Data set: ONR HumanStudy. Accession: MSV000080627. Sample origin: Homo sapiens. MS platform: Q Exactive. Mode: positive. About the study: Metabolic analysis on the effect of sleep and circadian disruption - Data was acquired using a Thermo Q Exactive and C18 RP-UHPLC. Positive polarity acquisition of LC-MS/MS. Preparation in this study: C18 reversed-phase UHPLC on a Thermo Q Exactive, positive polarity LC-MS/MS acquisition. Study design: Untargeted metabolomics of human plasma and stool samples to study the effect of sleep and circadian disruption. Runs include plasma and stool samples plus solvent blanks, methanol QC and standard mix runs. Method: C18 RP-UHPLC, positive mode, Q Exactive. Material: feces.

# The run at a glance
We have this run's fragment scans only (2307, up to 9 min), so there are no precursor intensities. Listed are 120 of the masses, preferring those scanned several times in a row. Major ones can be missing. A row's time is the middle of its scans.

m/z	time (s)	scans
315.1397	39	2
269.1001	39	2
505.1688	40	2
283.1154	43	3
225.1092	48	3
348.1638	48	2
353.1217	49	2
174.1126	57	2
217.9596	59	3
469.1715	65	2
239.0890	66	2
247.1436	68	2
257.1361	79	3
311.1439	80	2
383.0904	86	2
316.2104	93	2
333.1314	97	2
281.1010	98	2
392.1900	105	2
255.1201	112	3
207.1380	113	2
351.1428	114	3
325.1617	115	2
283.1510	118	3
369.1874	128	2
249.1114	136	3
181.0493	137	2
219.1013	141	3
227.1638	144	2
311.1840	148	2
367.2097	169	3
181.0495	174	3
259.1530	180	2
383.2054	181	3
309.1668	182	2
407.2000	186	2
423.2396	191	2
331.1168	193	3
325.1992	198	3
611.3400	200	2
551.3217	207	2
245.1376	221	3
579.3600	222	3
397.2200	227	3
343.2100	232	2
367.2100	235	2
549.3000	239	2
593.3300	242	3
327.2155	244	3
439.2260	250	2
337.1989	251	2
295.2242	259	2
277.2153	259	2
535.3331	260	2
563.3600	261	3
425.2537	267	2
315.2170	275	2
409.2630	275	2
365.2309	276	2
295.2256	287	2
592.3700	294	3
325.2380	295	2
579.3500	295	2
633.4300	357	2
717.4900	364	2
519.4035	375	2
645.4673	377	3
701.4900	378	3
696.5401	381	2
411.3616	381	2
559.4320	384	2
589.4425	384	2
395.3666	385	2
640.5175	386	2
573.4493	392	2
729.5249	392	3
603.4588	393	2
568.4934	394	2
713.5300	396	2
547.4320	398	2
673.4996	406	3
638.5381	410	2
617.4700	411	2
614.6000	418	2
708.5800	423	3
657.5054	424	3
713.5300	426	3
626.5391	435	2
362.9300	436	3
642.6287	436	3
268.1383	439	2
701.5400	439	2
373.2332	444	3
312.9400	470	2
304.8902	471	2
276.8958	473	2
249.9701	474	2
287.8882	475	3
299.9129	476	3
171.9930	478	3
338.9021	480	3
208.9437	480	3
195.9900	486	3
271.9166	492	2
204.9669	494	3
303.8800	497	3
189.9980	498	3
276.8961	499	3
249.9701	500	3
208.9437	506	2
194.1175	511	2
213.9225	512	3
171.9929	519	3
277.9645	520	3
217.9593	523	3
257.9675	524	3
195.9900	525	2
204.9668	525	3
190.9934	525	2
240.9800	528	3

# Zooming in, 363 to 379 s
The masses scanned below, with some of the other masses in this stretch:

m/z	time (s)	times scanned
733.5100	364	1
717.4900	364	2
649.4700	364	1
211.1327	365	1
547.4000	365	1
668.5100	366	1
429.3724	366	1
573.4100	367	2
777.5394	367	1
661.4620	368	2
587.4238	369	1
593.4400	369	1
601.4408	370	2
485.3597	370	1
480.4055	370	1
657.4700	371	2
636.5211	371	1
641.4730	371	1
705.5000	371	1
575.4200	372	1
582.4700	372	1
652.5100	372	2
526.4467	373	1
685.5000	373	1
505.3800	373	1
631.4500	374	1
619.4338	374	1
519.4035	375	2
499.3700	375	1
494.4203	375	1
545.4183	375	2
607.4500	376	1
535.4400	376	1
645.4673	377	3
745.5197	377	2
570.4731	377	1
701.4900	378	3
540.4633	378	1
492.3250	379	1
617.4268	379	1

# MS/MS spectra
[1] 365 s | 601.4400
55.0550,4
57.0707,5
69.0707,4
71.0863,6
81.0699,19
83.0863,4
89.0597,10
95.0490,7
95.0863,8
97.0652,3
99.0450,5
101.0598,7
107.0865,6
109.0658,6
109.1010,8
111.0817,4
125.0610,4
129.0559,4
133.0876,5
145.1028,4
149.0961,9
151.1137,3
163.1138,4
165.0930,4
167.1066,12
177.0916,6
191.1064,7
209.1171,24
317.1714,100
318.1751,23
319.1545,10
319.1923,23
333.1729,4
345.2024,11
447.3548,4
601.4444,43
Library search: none. No confident formula. Low-mass fragments fit 109.1010 C8H13+, 109.0658 C7H9O+, 107.0865 C8H11+, 95.0863 C7H11+, 89.0597 C4H9O2+, 81.0699 C6H9+, 71.0863 C5H11+.

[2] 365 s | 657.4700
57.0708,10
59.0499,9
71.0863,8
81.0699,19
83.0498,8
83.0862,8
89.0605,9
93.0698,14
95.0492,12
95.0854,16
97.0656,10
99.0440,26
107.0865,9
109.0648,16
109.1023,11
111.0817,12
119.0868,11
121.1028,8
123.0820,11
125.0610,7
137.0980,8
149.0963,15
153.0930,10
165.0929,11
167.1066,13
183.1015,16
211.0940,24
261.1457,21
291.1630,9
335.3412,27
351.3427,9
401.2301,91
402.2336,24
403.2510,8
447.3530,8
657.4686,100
Ion C38H66NaO7+, likely [M+Na]+ of C38H66O7; structure open.
Annotated peaks: 57.0708 C4H9+; 59.0499 C3H7O+; 71.0863 C5H11+; 81.0699 C6H9+; 83.0498 C5H7O+; 83.0862 C6H11+; 93.0698 C7H9+; 95.0492 C6H7O+; 95.0854 C7H11+; 97.0656 C6H9O+; 99.0440 C5H7O2+; 107.0865 C8H11+; 109.0648 C7H9O+; 109.1023 C8H13+; 111.0817 C7H11O+; 119.0868 C9H11+; 167.1066 C10H15O2+; 183.1015 C10H15O3+; 211.0940 C9H16NaO4+; 261.1457 C14H22NaO3+; 401.2301 C22H34NaO5+; 403.2510 C24H35O5+; 657.4686 precursor

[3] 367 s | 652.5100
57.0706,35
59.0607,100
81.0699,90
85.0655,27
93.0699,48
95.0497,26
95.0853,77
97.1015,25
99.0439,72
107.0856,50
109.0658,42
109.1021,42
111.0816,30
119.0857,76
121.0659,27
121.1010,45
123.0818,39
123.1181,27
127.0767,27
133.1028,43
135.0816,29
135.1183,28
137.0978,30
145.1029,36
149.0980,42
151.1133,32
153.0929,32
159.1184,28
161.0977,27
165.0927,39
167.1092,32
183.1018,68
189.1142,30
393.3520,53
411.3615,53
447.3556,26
Elutes with scan 2, and together they fit one molecule, C38H66O7, as [M+Na]+ there and [M+NH4]+ here. The ion is then C38H70NO7+.
Annotated peaks: 57.0706 C4H9+; 81.0699 C6H9+; 85.0655 C5H9O+; 93.0699 C7H9+; 95.0497 C6H7O+; 95.0853 C7H11+; 97.1015 C7H13+; 99.0439 C5H7O2+; 107.0856 C8H11+; 109.0658 C7H9O+; 109.1021 C8H13+; 111.0816 C7H11O+; 119.0857 C9H11+; 121.0659 C8H9O+; 123.1181 C9H15+; 135.0816 C9H11O+; 183.1018 C10H15O3+

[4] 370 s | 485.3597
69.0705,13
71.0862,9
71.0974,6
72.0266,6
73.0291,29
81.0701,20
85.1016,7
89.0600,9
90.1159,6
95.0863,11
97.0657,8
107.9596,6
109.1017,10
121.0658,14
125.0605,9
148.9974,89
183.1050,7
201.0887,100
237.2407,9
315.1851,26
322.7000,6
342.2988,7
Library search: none. No confident formula. Low-mass fragments fit 125.0605 C7H9O2+, 121.0658 C8H9O+, 109.1017 C8H13+, 97.0657 C6H9O+, 95.0863 C7H11+, 89.0600 C4H9O2+, 85.1016 C6H13+, 81.0701 C6H9+, 73.0291 C3H5O2+, 71.0862 C5H11+, 69.0705 C5H9+.

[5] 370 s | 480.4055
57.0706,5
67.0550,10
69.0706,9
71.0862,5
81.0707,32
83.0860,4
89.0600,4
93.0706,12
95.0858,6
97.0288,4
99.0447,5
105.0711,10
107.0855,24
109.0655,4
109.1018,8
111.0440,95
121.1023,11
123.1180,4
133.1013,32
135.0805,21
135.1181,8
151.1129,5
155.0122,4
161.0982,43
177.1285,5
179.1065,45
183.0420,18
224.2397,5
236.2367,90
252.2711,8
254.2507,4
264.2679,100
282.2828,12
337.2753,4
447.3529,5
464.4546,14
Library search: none. Ranked ion formulas (unconfirmed): C29H54NO4+ 0.69. Assuming C29H54NO4+: peaks explained: 337.2753 C21H37O3+, 264.2679 C18H34N+, 236.2367 C16H30N+, 179.1065 C11H15O2+, 177.1285 C12H17O+, 151.1129 C10H15O+, 135.0805 C9H11O+, 133.1013 C10H13+, 123.1180 C9H15+, 111.0440 C6H7O2+, 109.1018 C8H13+, 109.0655 C7H9O+, 107.0855 C8H11+, 105.0711 C8H9+, 99.0447 C5H7O2+, 97.0288 C5H5O2+, 95.0858 C7H11+, 93.0706 C7H9+, 83.0860 C6H11+, 81.0707 C6H9+, 71.0862 C5H11+, 69.0706 C5H9+, 67.0550 C5H7+, 57.0706 C4H9+.

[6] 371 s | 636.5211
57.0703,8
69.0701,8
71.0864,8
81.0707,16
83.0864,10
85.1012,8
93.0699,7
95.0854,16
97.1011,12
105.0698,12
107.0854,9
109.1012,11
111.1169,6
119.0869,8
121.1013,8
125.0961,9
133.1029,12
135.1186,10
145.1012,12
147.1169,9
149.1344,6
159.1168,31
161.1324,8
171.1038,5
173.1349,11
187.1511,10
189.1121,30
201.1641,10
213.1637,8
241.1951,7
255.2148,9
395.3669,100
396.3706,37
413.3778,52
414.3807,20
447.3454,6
Ion C38H70NO6+, likely [M+NH4]+ of C38H66O6; structure open. Likely class: Steroids and steroid derivatives.
Annotated peaks: 57.0703 C4H9+; 69.0701 C5H9+; 71.0864 C5H11+; 81.0707 C6H9+; 83.0864 C6H11+; 85.1012 C6H13+; 93.0699 C7H9+; 95.0854 C7H11+; 97.1011 C7H13+; 105.0698 C8H9+; 107.0854 C8H11+; 109.1012 C8H13+; 111.1169 C8H15+; 145.1012 C11H13+; 147.1169 C11H15+; 159.1168 C12H15+; 161.1324 C12H17+; 189.1121 C9H17O4+; 201.1641 C15H21+; 213.1637 C16H21+; 241.1951 C18H25+; 413.3778 C29H49O+; 447.3454 C28H47O4+ (C10H23NO2 lost)

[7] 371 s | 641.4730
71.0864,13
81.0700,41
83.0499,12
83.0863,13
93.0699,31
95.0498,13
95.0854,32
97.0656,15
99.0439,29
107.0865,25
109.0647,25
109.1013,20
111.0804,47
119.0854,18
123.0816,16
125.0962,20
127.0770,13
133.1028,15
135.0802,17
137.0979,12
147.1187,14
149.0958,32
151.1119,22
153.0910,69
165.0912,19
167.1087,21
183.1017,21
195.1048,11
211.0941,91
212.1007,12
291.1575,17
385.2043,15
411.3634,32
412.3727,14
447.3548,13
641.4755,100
Appears at about the same time as scan 6, and the two masses fit one molecule, C38H66O6, as [M+NH4]+ there and [M+Na]+ here. So this ion is probably C38H66NaO6+.
Annotated peaks: 71.0864 C5H11+; 81.0700 C6H9+; 83.0499 C5H7O+; 83.0863 C6H11+; 93.0699 C7H9+; 95.0498 C6H7O+; 95.0854 C7H11+; 97.0656 C6H9O+; 99.0439 C5H7O2+; 107.0865 C8H11+; 109.0647 C7H9O+; 109.1013 C8H13+; 111.0804 C7H11O+; 119.0854 C9H11+; 135.0802 C9H11O+; 151.1119 C10H15O+; 153.0910 C9H13O2+; 165.0912 C10H13O2+; 183.1017 C10H15O3+; 211.0941 C9H16NaO4+; 411.3634 C29H47O+; 641.4755 precursor

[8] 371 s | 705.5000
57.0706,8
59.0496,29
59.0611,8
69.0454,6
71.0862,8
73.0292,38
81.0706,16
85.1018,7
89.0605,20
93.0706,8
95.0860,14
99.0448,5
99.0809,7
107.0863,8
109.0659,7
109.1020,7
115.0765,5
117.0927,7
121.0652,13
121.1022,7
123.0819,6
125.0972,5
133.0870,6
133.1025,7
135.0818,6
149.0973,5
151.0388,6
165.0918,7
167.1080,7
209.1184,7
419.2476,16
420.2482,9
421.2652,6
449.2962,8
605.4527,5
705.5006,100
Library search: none. No confident formula. Low-mass fragments fit 115.0765 C6H11O2+, 109.1020 C8H13+, 109.0659 C7H9O+, 107.0863 C8H11+, 99.0448 C5H7O2+, 95.0860 C7H11+, 93.0706 C7H9+, 89.0605 C4H9O2+, 85.1018 C6H13+, 81.0706 C6H9+, 73.0292 C3H5O2+, 71.0862 C5H11+, 69.0454 C3H5N2+, 59.0611 C2H7N2+, 59.0496 C3H7O+, 57.0706 C4H9+.

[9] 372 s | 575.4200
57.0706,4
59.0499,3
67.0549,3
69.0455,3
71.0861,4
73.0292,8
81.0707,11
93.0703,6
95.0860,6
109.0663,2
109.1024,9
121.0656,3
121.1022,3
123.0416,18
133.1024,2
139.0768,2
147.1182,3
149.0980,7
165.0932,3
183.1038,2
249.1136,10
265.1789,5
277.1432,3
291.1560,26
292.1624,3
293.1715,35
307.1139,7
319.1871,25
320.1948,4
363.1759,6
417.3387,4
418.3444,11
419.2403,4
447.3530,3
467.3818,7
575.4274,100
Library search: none. No confident formula. Low-mass fragments fit 133.1024 C10H13+, 121.0656 C8H9O+, 109.1024 C8H13+, 95.0860 C7H11+, 93.0703 C7H9+, 81.0707 C6H9+, 73.0292 C3H5O2+, 71.0861 C5H11+, 69.0455 C3H5N2+, 67.0549 C5H7+, 59.0499 C3H7O+, 57.0706 C4H9+.

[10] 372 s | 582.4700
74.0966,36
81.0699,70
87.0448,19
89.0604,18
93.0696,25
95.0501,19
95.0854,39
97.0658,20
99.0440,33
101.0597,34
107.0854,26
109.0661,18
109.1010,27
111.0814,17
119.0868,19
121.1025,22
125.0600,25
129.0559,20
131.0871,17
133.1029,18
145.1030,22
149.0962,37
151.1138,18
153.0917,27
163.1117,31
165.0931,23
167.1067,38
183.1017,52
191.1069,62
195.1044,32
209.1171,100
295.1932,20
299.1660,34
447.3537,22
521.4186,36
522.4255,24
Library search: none. Ranked ion formulas (unconfirmed): C34H64NO6+ 0.45. Low-mass fragments fit 111.0814 C7H11O+, 109.1010 C8H13+, 107.0854 C8H11+, 97.0658 C6H9O+, 95.0854 C7H11+, 95.0501 C6H7O+, 93.0696 C7H9+, 89.0604 C4H9O2+, 87.0448 C4H7O2+, 81.0699 C6H9+, 74.0966 C4H12N+.

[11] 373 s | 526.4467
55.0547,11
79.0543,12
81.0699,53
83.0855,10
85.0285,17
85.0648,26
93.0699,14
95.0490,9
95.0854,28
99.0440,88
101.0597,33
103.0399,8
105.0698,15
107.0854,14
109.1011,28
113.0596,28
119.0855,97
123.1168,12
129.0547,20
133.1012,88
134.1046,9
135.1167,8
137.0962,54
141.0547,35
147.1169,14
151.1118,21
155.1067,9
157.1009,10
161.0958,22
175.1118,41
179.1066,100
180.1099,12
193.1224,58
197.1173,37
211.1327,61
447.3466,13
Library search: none. Ranked ion formulas (unconfirmed): C31H60NO5+ 0.70. Assuming C31H60NO5+: fragments: 211.1327 C12H19O3+, 197.1173 C11H17O3+, 193.1224 C12H17O2+, 179.1066 C11H15O2+, 175.1118 C12H15O+, 161.0958 C11H13O+, 157.1009 C12H13+, 155.1067 C9H15O2+, 151.1118 C10H15O+, 147.1169 C11H15+, 141.0547 C7H9O3+, 137.0962 C9H13O+, 135.1167 C10H15+, 133.1012 C10H13+, 129.0547 C6H9O3+, 123.1168 C9H15+, 119.0855 C9H11+, 113.0596 C6H9O2+, 109.1011 C8H13+, 107.0854 C8H11+, 105.0698 C8H9+, 103.0399 C4H7O3+, 101.0597 C5H9O2+, 99.0440 C5H7O2+, 95.0854 C7H11+, 95.0490 C6H7O+, 93.0699 C7H9+, 85.0648 C5H9O+, 85.0285 C4H5O2+, 83.0855 C6H11+, 81.0699 C6H9+, 79.0543 C6H7+, 55.0547 C4H7+.

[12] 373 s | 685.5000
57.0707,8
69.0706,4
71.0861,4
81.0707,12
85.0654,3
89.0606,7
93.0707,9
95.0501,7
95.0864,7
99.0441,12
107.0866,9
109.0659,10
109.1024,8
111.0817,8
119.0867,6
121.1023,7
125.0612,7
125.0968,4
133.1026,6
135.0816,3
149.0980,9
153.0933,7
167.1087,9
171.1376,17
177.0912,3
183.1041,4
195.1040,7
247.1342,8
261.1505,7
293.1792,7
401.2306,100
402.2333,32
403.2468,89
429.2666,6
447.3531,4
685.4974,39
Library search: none. No confident formula. Low-mass fragments fit 119.0867 C9H11+, 111.0817 C7H11O+, 109.1024 C8H13+, 109.0659 C7H9O+, 107.0866 C8H11+, 95.0864 C7H11+, 95.0501 C6H7O+, 93.0707 C7H9+, 89.0606 C4H9O2+, 81.0707 C6H9+, 57.0707 C4H9+.

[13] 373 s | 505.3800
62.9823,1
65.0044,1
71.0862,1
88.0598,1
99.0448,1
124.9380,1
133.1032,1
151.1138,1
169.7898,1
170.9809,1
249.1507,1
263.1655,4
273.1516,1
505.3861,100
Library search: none. No confident formula. Low-mass fragments fit 99.0448 C5H7O2+, 71.0862 C5H11+.

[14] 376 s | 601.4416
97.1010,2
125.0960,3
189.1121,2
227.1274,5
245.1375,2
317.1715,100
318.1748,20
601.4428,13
Ion C35H62NaO6+, likely [M+Na]+ of C35H62O6; structure open. Another ion of the same compound would help confirm this.
Annotated peaks: 227.1274 C12H19O4+; 317.1715 C17H26NaO4+; 601.4428 precursor

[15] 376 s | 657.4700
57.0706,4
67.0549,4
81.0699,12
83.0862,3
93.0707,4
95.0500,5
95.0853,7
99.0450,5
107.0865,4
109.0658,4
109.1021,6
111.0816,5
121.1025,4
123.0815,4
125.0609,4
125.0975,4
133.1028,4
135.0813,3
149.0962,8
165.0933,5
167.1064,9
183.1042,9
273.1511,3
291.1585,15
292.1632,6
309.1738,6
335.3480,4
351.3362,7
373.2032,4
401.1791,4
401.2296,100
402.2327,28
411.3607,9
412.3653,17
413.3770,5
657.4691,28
Ion C38H66NaO7+, likely [M+Na]+ of C38H66O7; structure open.
Annotated peaks: 81.0699 C6H9+; 95.0500 C6H7O+; 95.0853 C7H11+; 99.0450 C5H7O2+; 107.0865 C8H11+; 109.1021 C8H13+; 111.0816 C7H11O+; 167.1064 C10H15O2+; 401.2296 C22H34NaO5+; 657.4691 precursor

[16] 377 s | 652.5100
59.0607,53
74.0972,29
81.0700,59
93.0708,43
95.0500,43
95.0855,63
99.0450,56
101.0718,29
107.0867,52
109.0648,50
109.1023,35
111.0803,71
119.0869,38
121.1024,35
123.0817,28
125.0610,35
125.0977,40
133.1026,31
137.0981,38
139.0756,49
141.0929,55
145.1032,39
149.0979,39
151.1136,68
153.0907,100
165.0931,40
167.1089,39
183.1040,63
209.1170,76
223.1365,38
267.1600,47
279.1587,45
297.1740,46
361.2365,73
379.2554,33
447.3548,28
This mass peaks at the same time as that of scan 2, and the two masses fit one molecule, C38H66O7, as [M+Na]+ there and [M+NH4]+ here. So this ion is probably C38H70NO7+.
Annotated peaks: 81.0700 C6H9+; 93.0708 C7H9+; 95.0500 C6H7O+; 95.0855 C7H11+; 99.0450 C5H7O2+; 107.0867 C8H11+; 109.0648 C7H9O+; 109.1023 C8H13+; 111.0803 C7H11O+; 139.0756 C8H11O2+; 153.0907 C9H13O2+; 209.1170 C12H17O3+; 267.1600 C15H23O4+; 279.1587 C16H23O4+

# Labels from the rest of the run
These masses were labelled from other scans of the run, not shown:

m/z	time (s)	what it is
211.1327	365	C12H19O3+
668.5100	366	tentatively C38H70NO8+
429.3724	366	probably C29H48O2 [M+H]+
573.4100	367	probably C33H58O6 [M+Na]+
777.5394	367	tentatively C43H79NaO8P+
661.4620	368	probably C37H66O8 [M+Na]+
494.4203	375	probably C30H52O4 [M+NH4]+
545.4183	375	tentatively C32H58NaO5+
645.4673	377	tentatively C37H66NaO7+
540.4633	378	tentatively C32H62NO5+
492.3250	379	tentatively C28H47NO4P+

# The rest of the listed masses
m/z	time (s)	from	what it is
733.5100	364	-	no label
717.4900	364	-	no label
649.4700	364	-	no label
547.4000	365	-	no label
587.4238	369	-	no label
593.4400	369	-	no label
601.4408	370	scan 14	probably C35H62O6 [M+Na]+
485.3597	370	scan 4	no label
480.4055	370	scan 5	no label
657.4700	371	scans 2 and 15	probably C38H66O7 [M+Na]+
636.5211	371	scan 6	probably C38H66O6 [M+NH4]+
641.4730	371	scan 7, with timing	probably [M+Na]+ of the molecule that gives 636.5211 (C38H66O6)
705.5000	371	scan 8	no label
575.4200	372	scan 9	no label
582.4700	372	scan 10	no label
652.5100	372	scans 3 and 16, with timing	probably [M+NH4]+ of the molecule that gives 657.4700 (C38H66O7)
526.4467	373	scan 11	no label
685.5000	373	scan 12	no label
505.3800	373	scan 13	no label
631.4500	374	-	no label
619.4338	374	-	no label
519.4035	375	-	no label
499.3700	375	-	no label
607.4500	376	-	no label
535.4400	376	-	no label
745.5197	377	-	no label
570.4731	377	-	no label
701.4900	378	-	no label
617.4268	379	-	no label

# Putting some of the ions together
- At 371 s, 2 masses probably come from one molecule, C38H66O7: 657.4700 [M+Na]+ and 652.5100 [M+NH4]+.
- At 371 s, 2 masses probably come from one molecule, C38H66O6: 636.5211 [M+NH4]+ and 641.4730 [M+Na]+.